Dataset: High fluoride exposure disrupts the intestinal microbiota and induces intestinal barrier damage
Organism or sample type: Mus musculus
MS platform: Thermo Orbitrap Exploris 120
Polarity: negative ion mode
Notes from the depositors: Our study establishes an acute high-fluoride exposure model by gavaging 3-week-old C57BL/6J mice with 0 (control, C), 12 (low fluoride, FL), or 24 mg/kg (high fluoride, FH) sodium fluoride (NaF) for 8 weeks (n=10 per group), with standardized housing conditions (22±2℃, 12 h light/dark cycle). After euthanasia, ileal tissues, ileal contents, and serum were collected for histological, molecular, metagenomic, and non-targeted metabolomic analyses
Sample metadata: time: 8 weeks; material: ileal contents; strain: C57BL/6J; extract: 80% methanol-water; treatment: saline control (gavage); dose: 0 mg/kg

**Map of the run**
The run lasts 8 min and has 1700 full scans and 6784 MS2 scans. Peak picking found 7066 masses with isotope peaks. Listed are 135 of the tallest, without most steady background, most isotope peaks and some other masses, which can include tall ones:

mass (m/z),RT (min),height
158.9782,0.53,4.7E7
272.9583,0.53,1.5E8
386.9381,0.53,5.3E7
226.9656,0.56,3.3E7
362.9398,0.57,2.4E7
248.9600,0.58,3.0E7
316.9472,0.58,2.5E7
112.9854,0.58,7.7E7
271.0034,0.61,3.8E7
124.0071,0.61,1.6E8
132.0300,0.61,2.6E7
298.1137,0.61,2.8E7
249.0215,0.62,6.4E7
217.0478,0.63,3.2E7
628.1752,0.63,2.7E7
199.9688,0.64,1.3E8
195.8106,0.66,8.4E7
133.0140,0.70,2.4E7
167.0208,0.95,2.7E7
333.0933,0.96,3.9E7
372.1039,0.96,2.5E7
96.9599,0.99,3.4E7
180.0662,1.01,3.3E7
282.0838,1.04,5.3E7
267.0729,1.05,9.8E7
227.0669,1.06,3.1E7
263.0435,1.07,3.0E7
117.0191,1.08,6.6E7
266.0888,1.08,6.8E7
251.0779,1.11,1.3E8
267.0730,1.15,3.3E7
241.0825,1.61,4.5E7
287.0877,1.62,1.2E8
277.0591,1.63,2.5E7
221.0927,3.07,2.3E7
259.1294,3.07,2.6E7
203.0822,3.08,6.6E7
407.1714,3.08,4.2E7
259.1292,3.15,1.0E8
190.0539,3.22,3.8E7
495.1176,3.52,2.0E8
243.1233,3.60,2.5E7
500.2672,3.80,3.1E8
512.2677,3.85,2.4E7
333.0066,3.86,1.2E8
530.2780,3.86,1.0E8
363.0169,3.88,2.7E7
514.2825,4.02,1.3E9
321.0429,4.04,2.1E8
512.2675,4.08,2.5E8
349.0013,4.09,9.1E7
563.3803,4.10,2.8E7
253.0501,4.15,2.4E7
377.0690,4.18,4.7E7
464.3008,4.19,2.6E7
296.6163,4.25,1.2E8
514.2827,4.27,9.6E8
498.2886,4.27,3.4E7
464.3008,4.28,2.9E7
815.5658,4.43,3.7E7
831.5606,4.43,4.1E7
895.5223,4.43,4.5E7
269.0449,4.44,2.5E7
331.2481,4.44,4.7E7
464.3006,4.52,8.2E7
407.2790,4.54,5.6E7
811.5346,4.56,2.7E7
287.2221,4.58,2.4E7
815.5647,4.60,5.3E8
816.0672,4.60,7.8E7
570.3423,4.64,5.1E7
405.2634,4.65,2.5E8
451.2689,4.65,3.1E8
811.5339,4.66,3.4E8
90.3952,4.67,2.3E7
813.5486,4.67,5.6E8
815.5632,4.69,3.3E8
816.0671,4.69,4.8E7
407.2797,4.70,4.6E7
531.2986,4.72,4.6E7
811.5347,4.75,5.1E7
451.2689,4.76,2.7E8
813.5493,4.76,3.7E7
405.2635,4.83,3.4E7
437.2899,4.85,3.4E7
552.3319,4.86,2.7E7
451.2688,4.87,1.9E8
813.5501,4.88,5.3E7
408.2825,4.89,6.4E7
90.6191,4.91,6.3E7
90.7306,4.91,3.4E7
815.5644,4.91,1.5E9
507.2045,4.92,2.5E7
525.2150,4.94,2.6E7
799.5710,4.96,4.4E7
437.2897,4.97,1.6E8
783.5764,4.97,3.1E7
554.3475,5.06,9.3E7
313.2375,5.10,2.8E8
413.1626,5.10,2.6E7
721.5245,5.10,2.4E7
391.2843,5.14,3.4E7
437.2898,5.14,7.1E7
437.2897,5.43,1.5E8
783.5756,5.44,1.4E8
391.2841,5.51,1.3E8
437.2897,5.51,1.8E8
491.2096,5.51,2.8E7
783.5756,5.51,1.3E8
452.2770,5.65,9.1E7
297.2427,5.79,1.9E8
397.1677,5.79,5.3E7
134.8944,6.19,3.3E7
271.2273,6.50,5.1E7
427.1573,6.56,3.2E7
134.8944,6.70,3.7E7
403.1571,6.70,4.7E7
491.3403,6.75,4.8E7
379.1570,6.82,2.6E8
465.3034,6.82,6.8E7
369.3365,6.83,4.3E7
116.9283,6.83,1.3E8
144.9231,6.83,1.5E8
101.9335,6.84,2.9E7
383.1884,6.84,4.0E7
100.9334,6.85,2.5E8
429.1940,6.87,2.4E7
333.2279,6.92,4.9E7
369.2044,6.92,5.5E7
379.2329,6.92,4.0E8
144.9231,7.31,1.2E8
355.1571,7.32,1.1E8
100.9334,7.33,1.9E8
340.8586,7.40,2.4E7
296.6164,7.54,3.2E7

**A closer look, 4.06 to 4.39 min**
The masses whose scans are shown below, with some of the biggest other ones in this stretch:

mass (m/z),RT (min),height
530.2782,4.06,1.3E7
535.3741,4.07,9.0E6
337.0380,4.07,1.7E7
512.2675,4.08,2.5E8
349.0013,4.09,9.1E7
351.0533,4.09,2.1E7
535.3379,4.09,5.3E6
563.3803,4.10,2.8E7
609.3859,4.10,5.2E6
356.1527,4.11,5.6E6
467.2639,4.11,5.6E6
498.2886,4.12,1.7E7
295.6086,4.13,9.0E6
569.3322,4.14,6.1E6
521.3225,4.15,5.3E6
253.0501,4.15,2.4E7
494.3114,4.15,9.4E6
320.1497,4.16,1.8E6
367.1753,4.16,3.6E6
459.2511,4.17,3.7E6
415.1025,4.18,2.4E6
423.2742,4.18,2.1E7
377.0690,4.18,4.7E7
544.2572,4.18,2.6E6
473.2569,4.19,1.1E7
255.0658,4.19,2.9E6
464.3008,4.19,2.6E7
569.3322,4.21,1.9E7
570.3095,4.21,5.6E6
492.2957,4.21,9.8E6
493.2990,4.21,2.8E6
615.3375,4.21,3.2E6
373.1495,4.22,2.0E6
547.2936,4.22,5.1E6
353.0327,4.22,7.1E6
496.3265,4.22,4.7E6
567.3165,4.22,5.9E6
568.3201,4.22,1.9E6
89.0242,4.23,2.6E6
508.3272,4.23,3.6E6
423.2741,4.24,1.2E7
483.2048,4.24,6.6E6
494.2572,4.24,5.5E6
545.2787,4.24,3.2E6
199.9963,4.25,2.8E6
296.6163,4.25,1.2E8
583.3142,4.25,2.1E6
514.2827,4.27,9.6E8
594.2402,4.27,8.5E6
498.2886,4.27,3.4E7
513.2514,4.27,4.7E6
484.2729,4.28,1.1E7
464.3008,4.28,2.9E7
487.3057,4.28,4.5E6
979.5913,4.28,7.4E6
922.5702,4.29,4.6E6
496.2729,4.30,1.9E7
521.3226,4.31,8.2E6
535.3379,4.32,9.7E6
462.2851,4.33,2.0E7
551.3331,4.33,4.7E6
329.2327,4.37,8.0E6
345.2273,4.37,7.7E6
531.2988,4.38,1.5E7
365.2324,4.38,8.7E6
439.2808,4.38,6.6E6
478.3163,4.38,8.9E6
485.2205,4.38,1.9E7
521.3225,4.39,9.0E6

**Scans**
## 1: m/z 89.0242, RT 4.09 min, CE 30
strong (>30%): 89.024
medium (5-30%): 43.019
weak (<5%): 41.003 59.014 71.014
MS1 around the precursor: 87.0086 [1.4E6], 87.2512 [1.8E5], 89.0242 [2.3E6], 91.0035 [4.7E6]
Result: The ion is C3H5O3-. (p = 1.00).
Annotated peaks: 41.003 C2HO- loss of CH4O2; 43.019 C2H3O- loss of CH2O2; 59.014 C2H3O2- loss of CH2O; 71.014 C3H3O2- loss of H2O; 89.024 C3H5O3- (precursor)

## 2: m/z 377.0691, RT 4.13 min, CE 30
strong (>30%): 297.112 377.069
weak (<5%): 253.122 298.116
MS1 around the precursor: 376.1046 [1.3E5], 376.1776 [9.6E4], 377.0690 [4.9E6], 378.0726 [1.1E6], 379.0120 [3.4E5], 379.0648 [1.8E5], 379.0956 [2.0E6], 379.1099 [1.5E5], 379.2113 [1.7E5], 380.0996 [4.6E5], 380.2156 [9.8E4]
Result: Ion C18H17O7S-, likely [M-H]- of C18H18O7S; structure open. (p = 0.96).
Annotated peaks: 297.112 C18H17O4- loss of SO3; 377.069 C18H17O7S- (precursor)

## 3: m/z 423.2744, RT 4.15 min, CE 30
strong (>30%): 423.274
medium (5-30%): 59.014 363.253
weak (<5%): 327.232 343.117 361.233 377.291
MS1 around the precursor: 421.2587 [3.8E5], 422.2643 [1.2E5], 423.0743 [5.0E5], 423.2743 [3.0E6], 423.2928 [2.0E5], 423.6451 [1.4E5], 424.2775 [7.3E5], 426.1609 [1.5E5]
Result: The ion is C24H39O6-. (p = 1.00).
Annotated peaks: 59.014 C2H3O2-; 327.232 C22H31O2-; 363.253 C22H35O4- loss of C2H4O2; 423.274 C24H39O6- (precursor)

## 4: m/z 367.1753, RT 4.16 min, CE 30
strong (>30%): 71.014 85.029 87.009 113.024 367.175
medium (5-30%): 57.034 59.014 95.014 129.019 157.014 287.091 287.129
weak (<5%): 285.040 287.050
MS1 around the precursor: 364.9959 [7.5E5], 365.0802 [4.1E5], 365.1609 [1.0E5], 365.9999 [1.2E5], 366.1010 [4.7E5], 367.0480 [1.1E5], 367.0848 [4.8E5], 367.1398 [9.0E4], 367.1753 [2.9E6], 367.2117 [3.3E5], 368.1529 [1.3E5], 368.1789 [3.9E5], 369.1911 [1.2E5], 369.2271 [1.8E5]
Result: Ion C19H27O7-, likely [M-H]- of C19H28O7; structure open. (p = 0.82).
Annotated peaks: 57.034 C3H5O-; 59.014 C2H3O2-; 71.014 C3H3O2-; 85.029 C4H5O2-; 87.009 C3H3O3-; 95.014 C5H3O2-; 113.024 C5H5O3-; 129.019 C5H5O4-; 157.014 C6H5O5-; 287.091 C16H15O5-; 287.129 C17H19O4-; 367.175 C19H27O7- (precursor)

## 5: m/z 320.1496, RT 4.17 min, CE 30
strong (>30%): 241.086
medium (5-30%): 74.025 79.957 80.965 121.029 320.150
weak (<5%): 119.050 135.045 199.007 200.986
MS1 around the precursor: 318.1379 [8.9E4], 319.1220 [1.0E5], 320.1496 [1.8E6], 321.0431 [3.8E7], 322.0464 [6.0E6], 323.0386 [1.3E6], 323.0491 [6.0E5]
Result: Ion C17H22NO5-; neutral C17H23NO5, RDBE 7; structure open.
Annotated peaks: 74.025 C2H4NO2-; 121.029 C7H5O2- loss of C10H17NO3; 241.086 C15H13O3-; 320.150 C17H22NO5- (precursor)

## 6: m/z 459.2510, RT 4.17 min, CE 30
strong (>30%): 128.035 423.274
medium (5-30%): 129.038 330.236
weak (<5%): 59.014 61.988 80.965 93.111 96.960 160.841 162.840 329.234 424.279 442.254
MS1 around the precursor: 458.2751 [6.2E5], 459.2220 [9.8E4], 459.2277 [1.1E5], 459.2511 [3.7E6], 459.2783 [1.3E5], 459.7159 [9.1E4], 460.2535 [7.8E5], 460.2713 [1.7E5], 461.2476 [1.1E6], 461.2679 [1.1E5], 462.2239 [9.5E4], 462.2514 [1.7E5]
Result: The ion is C24H40ClO6-. This ion alone may not settle the call. (p = 0.98).
Annotated peaks: 423.274 C24H39O6- loss of HCl

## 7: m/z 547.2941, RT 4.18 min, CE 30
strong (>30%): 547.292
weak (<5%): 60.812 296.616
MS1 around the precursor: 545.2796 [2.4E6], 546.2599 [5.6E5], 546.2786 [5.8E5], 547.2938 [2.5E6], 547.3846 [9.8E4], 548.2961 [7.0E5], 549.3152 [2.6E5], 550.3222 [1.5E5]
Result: Best ion formula, uncertain: C27H49O7P2-. This scan alone may not settle the call.

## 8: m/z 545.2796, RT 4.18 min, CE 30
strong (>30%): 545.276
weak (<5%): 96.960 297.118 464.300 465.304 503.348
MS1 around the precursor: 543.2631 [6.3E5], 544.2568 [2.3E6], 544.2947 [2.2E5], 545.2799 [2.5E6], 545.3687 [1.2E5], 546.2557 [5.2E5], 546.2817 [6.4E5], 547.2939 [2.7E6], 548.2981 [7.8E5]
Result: Candidate ion formulas, none certain: C28H41N4O5S-, score 0.10.

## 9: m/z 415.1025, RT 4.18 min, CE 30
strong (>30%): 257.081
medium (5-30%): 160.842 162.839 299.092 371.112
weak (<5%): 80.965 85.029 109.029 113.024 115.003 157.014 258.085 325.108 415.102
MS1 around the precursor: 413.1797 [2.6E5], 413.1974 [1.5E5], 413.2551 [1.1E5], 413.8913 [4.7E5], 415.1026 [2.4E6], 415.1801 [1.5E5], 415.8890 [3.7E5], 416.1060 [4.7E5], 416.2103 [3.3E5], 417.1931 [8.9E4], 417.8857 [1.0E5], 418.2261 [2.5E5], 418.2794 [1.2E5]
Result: Ion C21H19O9-, likely [M-H]- of C21H20O9; structure open. (p = 0.79).
Annotated peaks: 85.029 C4H5O2-; 257.081 C15H13O4- loss of C6H6O5; 299.092 C17H15O5- loss of C4H4O4; 371.112 C20H19O7- loss of CO2; 415.102 C21H19O9- (precursor)

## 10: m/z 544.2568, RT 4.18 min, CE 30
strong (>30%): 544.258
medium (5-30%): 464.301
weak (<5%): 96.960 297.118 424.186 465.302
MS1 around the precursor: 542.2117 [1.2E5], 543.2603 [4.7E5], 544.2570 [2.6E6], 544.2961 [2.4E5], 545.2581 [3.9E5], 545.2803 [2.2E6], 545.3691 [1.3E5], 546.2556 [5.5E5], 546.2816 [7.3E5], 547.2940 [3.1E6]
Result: Ion C26H42NO9S-, likely [M-H]- of C26H43NO9S; structure open. (p = 0.99).
Annotated peaks: 96.960 HO4S-; 297.118 C11H21O9-; 464.301 C26H42NO6- loss of SO3; 544.258 C26H42NO9S- (precursor)

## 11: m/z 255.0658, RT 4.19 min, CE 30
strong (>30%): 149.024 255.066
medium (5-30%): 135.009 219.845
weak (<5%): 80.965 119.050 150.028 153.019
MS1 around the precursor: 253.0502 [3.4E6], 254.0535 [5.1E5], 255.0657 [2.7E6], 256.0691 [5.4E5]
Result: Tentatively Dihydrodaidzein, O=C1c2ccc(O)cc2OCC1c1ccc(O)cc1 (C15H12O4, [M-H]-). (p = 0.62). Likely class: Isoflavonoids.
Chance of each structure for C15H12O4 [M-H]-: Dihydrodaidzein, O=C1c2ccc(O)cc2OCC1c1ccc(O)cc1, p=62%; 5-hydroxy-3-(4-hydroxyphenyl)-2,3-dihydrochromen-4-one, O=C1c2c(O)cccc2OCC1c1ccc(O)cc1, p=4%; not listed, p=34%
Annotated peaks: 149.024 C8H5O3- loss of C7H6O; 255.066 C15H11O4- (precursor)

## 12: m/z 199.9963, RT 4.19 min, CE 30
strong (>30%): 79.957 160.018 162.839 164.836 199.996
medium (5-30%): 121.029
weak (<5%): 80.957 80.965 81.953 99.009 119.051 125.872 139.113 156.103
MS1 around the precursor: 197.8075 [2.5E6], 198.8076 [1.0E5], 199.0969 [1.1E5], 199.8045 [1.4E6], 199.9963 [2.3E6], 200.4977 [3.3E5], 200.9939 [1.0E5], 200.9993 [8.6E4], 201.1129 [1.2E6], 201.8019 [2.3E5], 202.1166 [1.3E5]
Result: Likely inorganic or metal-containing ion. (p = 0.80)

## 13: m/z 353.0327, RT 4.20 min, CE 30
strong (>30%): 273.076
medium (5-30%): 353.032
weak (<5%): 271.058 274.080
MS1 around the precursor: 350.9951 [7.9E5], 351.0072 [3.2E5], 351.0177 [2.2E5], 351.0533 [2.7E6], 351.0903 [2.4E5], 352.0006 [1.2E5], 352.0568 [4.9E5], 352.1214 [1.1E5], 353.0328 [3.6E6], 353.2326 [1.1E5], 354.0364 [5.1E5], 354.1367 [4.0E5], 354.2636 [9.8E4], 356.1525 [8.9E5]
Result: Ion C15H13O8S-, likely [M-H]- of C15H14O8S; structure open. (p = 0.80).
Annotated peaks: 273.076 C15H13O5- loss of SO3; 353.032 C15H13O8S- (precursor)

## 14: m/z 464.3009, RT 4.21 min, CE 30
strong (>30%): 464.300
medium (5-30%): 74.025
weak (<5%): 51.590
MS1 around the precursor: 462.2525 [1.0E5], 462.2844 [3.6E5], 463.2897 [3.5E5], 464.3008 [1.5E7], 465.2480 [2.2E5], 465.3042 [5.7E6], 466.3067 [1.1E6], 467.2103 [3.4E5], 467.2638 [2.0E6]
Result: Ion C26H42NO6-, likely [M-H]- of C26H43NO6; structure open. This scan alone may not settle the call. (p = 0.81).
Chance of each structure for C26H43NO6 [M-H]-: CC(CCC(=O)NCC(=O)O)C1CCC2C3CC(O)C4CC(O)CCC4(C)C3CC(O)C12C, p=21%; CC(CCC(=O)NCC(=O)O)C1CCC2C3CC(O)C4C(O)CCCC4(C)C3CC(O)C12C, p=7%; CC(CCC(=O)NCC(=O)O)C1CCC2C3C(O)CC4CC(O)CCC4(C)C3CC(C)C12O, p=6%; glycohyocholic acid, CC(CCC(=O)NCC(=O)O)C1CCC2C3C(O)C(O)C4CC(O)CCC4(C)C3CCC12C, p=5%; CC(CCC(=O)NCC(=O)O)C1CCC2C3(O)CCC4CC(O)CCC4(C)C3CC(O)C12C, p=3%; not listed, p=58%
Annotated peaks: 74.025 C2H4NO2-; 464.300 C26H42NO6- (precursor)

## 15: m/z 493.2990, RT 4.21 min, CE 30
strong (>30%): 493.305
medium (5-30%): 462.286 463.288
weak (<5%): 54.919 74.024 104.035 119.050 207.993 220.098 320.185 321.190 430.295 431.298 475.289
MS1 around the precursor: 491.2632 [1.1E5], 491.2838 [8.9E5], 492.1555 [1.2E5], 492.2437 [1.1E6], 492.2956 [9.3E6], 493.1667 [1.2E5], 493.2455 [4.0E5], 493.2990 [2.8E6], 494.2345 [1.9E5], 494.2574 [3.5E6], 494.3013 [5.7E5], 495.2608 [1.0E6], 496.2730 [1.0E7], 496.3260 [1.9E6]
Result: The ion is C27H42NO7-. The selected precursor is its M+1 isotope peak.

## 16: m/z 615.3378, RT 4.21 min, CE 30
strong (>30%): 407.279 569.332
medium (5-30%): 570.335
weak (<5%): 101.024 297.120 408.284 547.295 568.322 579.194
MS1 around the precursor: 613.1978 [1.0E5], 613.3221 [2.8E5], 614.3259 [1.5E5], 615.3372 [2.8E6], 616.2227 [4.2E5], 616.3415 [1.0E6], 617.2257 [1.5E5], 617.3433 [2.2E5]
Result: The ion is C31H51O12-. (p = 1.00).
Annotated peaks: 407.279 C24H39O5-; 569.332 C30H49O10- loss of CH2O2

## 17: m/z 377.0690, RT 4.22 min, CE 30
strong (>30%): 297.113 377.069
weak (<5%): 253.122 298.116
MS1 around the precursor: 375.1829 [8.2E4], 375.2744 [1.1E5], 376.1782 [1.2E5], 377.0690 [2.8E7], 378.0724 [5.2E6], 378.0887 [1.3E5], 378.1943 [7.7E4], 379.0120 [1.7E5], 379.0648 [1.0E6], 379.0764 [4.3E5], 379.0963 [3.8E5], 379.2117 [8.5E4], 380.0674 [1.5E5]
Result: Ion C18H17O7S-, likely [M-H]- of C18H18O7S; structure open. (p = 0.96).
Annotated peaks: 297.113 C18H17O4- loss of SO3; 377.069 C18H17O7S- (precursor)

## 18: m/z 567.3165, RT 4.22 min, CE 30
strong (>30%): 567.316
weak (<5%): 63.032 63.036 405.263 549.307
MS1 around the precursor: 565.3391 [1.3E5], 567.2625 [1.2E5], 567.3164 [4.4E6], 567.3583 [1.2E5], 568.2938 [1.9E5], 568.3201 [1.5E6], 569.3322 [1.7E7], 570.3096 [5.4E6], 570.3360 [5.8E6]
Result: Best ion formula, uncertain: C30H47O10-. This scan alone may not settle the call.

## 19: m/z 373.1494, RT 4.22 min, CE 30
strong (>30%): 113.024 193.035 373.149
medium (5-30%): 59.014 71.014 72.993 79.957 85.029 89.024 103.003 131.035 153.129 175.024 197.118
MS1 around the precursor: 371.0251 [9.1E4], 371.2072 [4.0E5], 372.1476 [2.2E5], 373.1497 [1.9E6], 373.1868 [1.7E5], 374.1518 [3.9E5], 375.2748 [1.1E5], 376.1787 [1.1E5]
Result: Ion C17H25O9-, likely [M-H]- of C17H26O9; structure open. (p = 0.96).
Annotated peaks: 59.014 C2H3O2-; 71.014 C3H3O2-; 72.993 C2HO3-; 85.029 C4H5O2-; 89.024 C3H5O3-; 103.003 C3H3O4-; 113.024 C5H5O3-; 131.035 C5H7O4-; 153.129 C10H17O-; 175.024 C6H7O6- loss of C11H18O3; 193.035 C6H9O7- loss of C11H16O2; 197.118 C11H17O3- loss of C6H8O6; 373.149 C17H25O9- (precursor)

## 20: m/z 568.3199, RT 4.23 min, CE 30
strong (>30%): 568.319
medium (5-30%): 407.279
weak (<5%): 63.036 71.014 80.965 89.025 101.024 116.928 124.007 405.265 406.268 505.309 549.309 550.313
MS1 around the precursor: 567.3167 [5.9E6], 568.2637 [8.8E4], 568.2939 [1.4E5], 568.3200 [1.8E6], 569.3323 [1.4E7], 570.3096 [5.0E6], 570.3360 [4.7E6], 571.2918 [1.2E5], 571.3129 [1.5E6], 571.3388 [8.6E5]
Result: Best ion formula, uncertain: C30H47O10-. The selected precursor is its M+1 isotope peak. (p = 0.80)

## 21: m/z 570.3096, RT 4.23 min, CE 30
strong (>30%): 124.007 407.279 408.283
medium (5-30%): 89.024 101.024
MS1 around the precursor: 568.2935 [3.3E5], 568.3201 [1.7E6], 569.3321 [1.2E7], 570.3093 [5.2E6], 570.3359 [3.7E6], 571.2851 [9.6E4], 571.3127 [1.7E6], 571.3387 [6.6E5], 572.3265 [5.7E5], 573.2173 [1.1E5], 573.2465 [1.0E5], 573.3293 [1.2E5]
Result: No confident match or formula.

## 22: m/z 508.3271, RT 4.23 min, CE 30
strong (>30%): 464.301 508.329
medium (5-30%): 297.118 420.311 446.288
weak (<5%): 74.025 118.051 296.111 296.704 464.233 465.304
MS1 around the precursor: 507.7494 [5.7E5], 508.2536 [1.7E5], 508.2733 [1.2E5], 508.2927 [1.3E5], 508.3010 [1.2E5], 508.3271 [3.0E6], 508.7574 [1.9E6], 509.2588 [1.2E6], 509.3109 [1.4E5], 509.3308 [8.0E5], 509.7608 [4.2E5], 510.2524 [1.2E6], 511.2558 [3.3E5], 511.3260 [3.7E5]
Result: [M-H]- of C28H47NO7; probably Thr-CA, CC(O)C(NC(=O)CCC(C)C1CCC2C3C(O)CC4CC(O)CCC4(C)C3CC(O)C12C)C(=O)O or a near isomer. (p = 0.78).
Annotated peaks: 74.025 C2H4NO2-; 420.311 C25H42NO4- loss of C3H4O3; 464.301 C26H42NO6- loss of C2H4O; 508.329 C28H46NO7- (precursor)

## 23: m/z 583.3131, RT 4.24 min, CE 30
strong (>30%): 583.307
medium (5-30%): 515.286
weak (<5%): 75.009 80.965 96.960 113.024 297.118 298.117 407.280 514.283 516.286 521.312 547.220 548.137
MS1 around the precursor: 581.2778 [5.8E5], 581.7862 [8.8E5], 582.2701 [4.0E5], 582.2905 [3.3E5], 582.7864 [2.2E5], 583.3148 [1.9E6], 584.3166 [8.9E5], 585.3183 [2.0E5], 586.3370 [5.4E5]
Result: Unknown.

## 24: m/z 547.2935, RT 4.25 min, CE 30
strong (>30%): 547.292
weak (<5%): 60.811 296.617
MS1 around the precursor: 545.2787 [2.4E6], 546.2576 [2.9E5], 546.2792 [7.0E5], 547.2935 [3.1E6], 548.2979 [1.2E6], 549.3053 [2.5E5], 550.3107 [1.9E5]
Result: Best ion formula, uncertain: C27H49O7P2-. This scan alone may not settle the call.

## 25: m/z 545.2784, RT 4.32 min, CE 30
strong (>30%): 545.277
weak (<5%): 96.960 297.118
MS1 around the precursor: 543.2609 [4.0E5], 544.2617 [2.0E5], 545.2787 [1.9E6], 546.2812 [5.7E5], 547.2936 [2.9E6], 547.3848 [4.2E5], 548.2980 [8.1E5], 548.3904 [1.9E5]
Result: The ion is C27H45O9S-. This scan alone may not settle the call. (p = 0.96).
Annotated peaks: 96.960 HO4S-; 545.277 C27H45O9S- (precursor)

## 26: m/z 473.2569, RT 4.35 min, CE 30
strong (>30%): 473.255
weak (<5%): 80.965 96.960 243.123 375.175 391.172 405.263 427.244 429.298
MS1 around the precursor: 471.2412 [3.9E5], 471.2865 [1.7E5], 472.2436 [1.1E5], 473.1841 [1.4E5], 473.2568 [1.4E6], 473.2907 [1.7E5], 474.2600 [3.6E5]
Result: Best ion formula, uncertain: C24H41O7S-. (p = 0.63).
Chance of each structure: Petromyzonol sulfate, CC(CCCOS(=O)(=O)O)C1CCC2C3C(O)CC4CC(O)CCC4(C)C3CC(O)C12C as [M-H]-, p=42%; CC(CCS(=O)(=O)O)C1CCC2C3C(O)CC4CC(O)CCC4(C)C3CCC12C as [M+HCOO]-, p=5%; not listed, p=53%
Annotated peaks: 80.965 HO3S-; 96.960 HO4S-; 243.123 C12H19O5-; 405.263 C24H37O5-; 473.255 C24H41O7S- (precursor)

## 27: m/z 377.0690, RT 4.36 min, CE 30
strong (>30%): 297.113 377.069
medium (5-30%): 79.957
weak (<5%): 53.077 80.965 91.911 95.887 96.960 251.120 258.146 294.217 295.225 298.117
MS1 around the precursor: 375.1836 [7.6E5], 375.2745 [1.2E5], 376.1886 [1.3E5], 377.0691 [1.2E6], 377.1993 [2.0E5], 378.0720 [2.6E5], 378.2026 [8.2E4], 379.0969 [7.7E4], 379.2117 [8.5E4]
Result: Ion C18H17O7S-, likely [M-H]- of C18H18O7S; structure open. (p = 0.89).
Annotated peaks: 80.965 HO3S-; 297.113 C18H17O4- loss of SO3; 377.069 C18H17O7S- (precursor)

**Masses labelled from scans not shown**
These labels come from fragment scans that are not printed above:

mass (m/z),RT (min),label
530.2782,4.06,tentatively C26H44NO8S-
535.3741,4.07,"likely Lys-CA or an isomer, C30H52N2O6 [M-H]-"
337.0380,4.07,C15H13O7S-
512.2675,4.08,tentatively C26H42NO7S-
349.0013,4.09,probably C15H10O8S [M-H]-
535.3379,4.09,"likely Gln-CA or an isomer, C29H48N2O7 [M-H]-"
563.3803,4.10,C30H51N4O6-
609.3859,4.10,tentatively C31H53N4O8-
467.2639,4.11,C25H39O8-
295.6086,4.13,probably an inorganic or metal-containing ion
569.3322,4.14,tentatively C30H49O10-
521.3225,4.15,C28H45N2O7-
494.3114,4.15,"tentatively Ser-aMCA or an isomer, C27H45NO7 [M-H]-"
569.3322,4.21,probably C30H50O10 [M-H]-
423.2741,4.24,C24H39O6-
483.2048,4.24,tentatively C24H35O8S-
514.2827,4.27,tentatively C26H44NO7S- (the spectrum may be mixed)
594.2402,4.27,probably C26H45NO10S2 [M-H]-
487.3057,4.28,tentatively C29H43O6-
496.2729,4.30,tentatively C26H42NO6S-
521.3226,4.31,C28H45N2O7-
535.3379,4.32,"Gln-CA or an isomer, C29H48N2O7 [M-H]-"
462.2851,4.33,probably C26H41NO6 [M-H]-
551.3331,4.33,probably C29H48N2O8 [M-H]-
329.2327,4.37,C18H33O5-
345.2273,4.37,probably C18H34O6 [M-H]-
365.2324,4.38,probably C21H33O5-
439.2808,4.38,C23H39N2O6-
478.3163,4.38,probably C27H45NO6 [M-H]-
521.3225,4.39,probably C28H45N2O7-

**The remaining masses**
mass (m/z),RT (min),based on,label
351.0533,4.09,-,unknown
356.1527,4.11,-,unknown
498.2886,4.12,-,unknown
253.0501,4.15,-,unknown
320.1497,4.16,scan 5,C17H22NO5-
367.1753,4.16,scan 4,probably C19H28O7 [M-H]-
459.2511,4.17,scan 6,probably C24H40ClO6-
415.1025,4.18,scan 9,probably C21H20O9 [M-H]-
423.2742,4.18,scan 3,C24H39O6-
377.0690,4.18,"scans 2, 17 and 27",probably C18H18O7S [M-H]-
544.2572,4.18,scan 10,probably C26H43NO9S [M-H]-
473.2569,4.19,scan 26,tentatively C24H41O7S-
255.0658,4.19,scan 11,"tentatively Dihydrodaidzein, C15H12O4 [M-H]-"
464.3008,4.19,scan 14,probably C26H43NO6 [M-H]-
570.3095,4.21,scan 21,unknown
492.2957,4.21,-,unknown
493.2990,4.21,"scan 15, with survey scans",probably an isotope peak of 492.2957
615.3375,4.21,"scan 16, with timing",probably [M+HCOO]- of the molecule that gives 569.3322 (C30H50O10)
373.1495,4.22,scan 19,probably C17H26O9 [M-H]-
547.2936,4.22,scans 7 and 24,tentatively C27H49O7P2-
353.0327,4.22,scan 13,probably C15H14O8S [M-H]-
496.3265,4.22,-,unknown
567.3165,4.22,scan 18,tentatively C30H47O10-
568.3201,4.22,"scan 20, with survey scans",probably an isotope peak of 567.3165
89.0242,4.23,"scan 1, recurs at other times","C3H5O3- (perhaps background, or a peak's tail)"
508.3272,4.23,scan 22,"likely Thr-CA or an isomer, C28H47NO7 [M-H]-"
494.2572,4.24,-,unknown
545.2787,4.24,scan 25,probably C27H45O9S-
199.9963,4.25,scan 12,probably an inorganic or metal-containing ion
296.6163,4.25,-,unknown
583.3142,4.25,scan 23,unknown
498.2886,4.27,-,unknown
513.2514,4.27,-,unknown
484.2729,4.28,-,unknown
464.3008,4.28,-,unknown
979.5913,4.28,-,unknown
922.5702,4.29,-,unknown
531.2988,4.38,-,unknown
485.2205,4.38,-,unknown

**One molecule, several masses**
- At 4.21 min, 2 masses probably come from one molecule, C30H50O10: 569.3322 [M-H]- and 615.3375 [M+HCOO]-.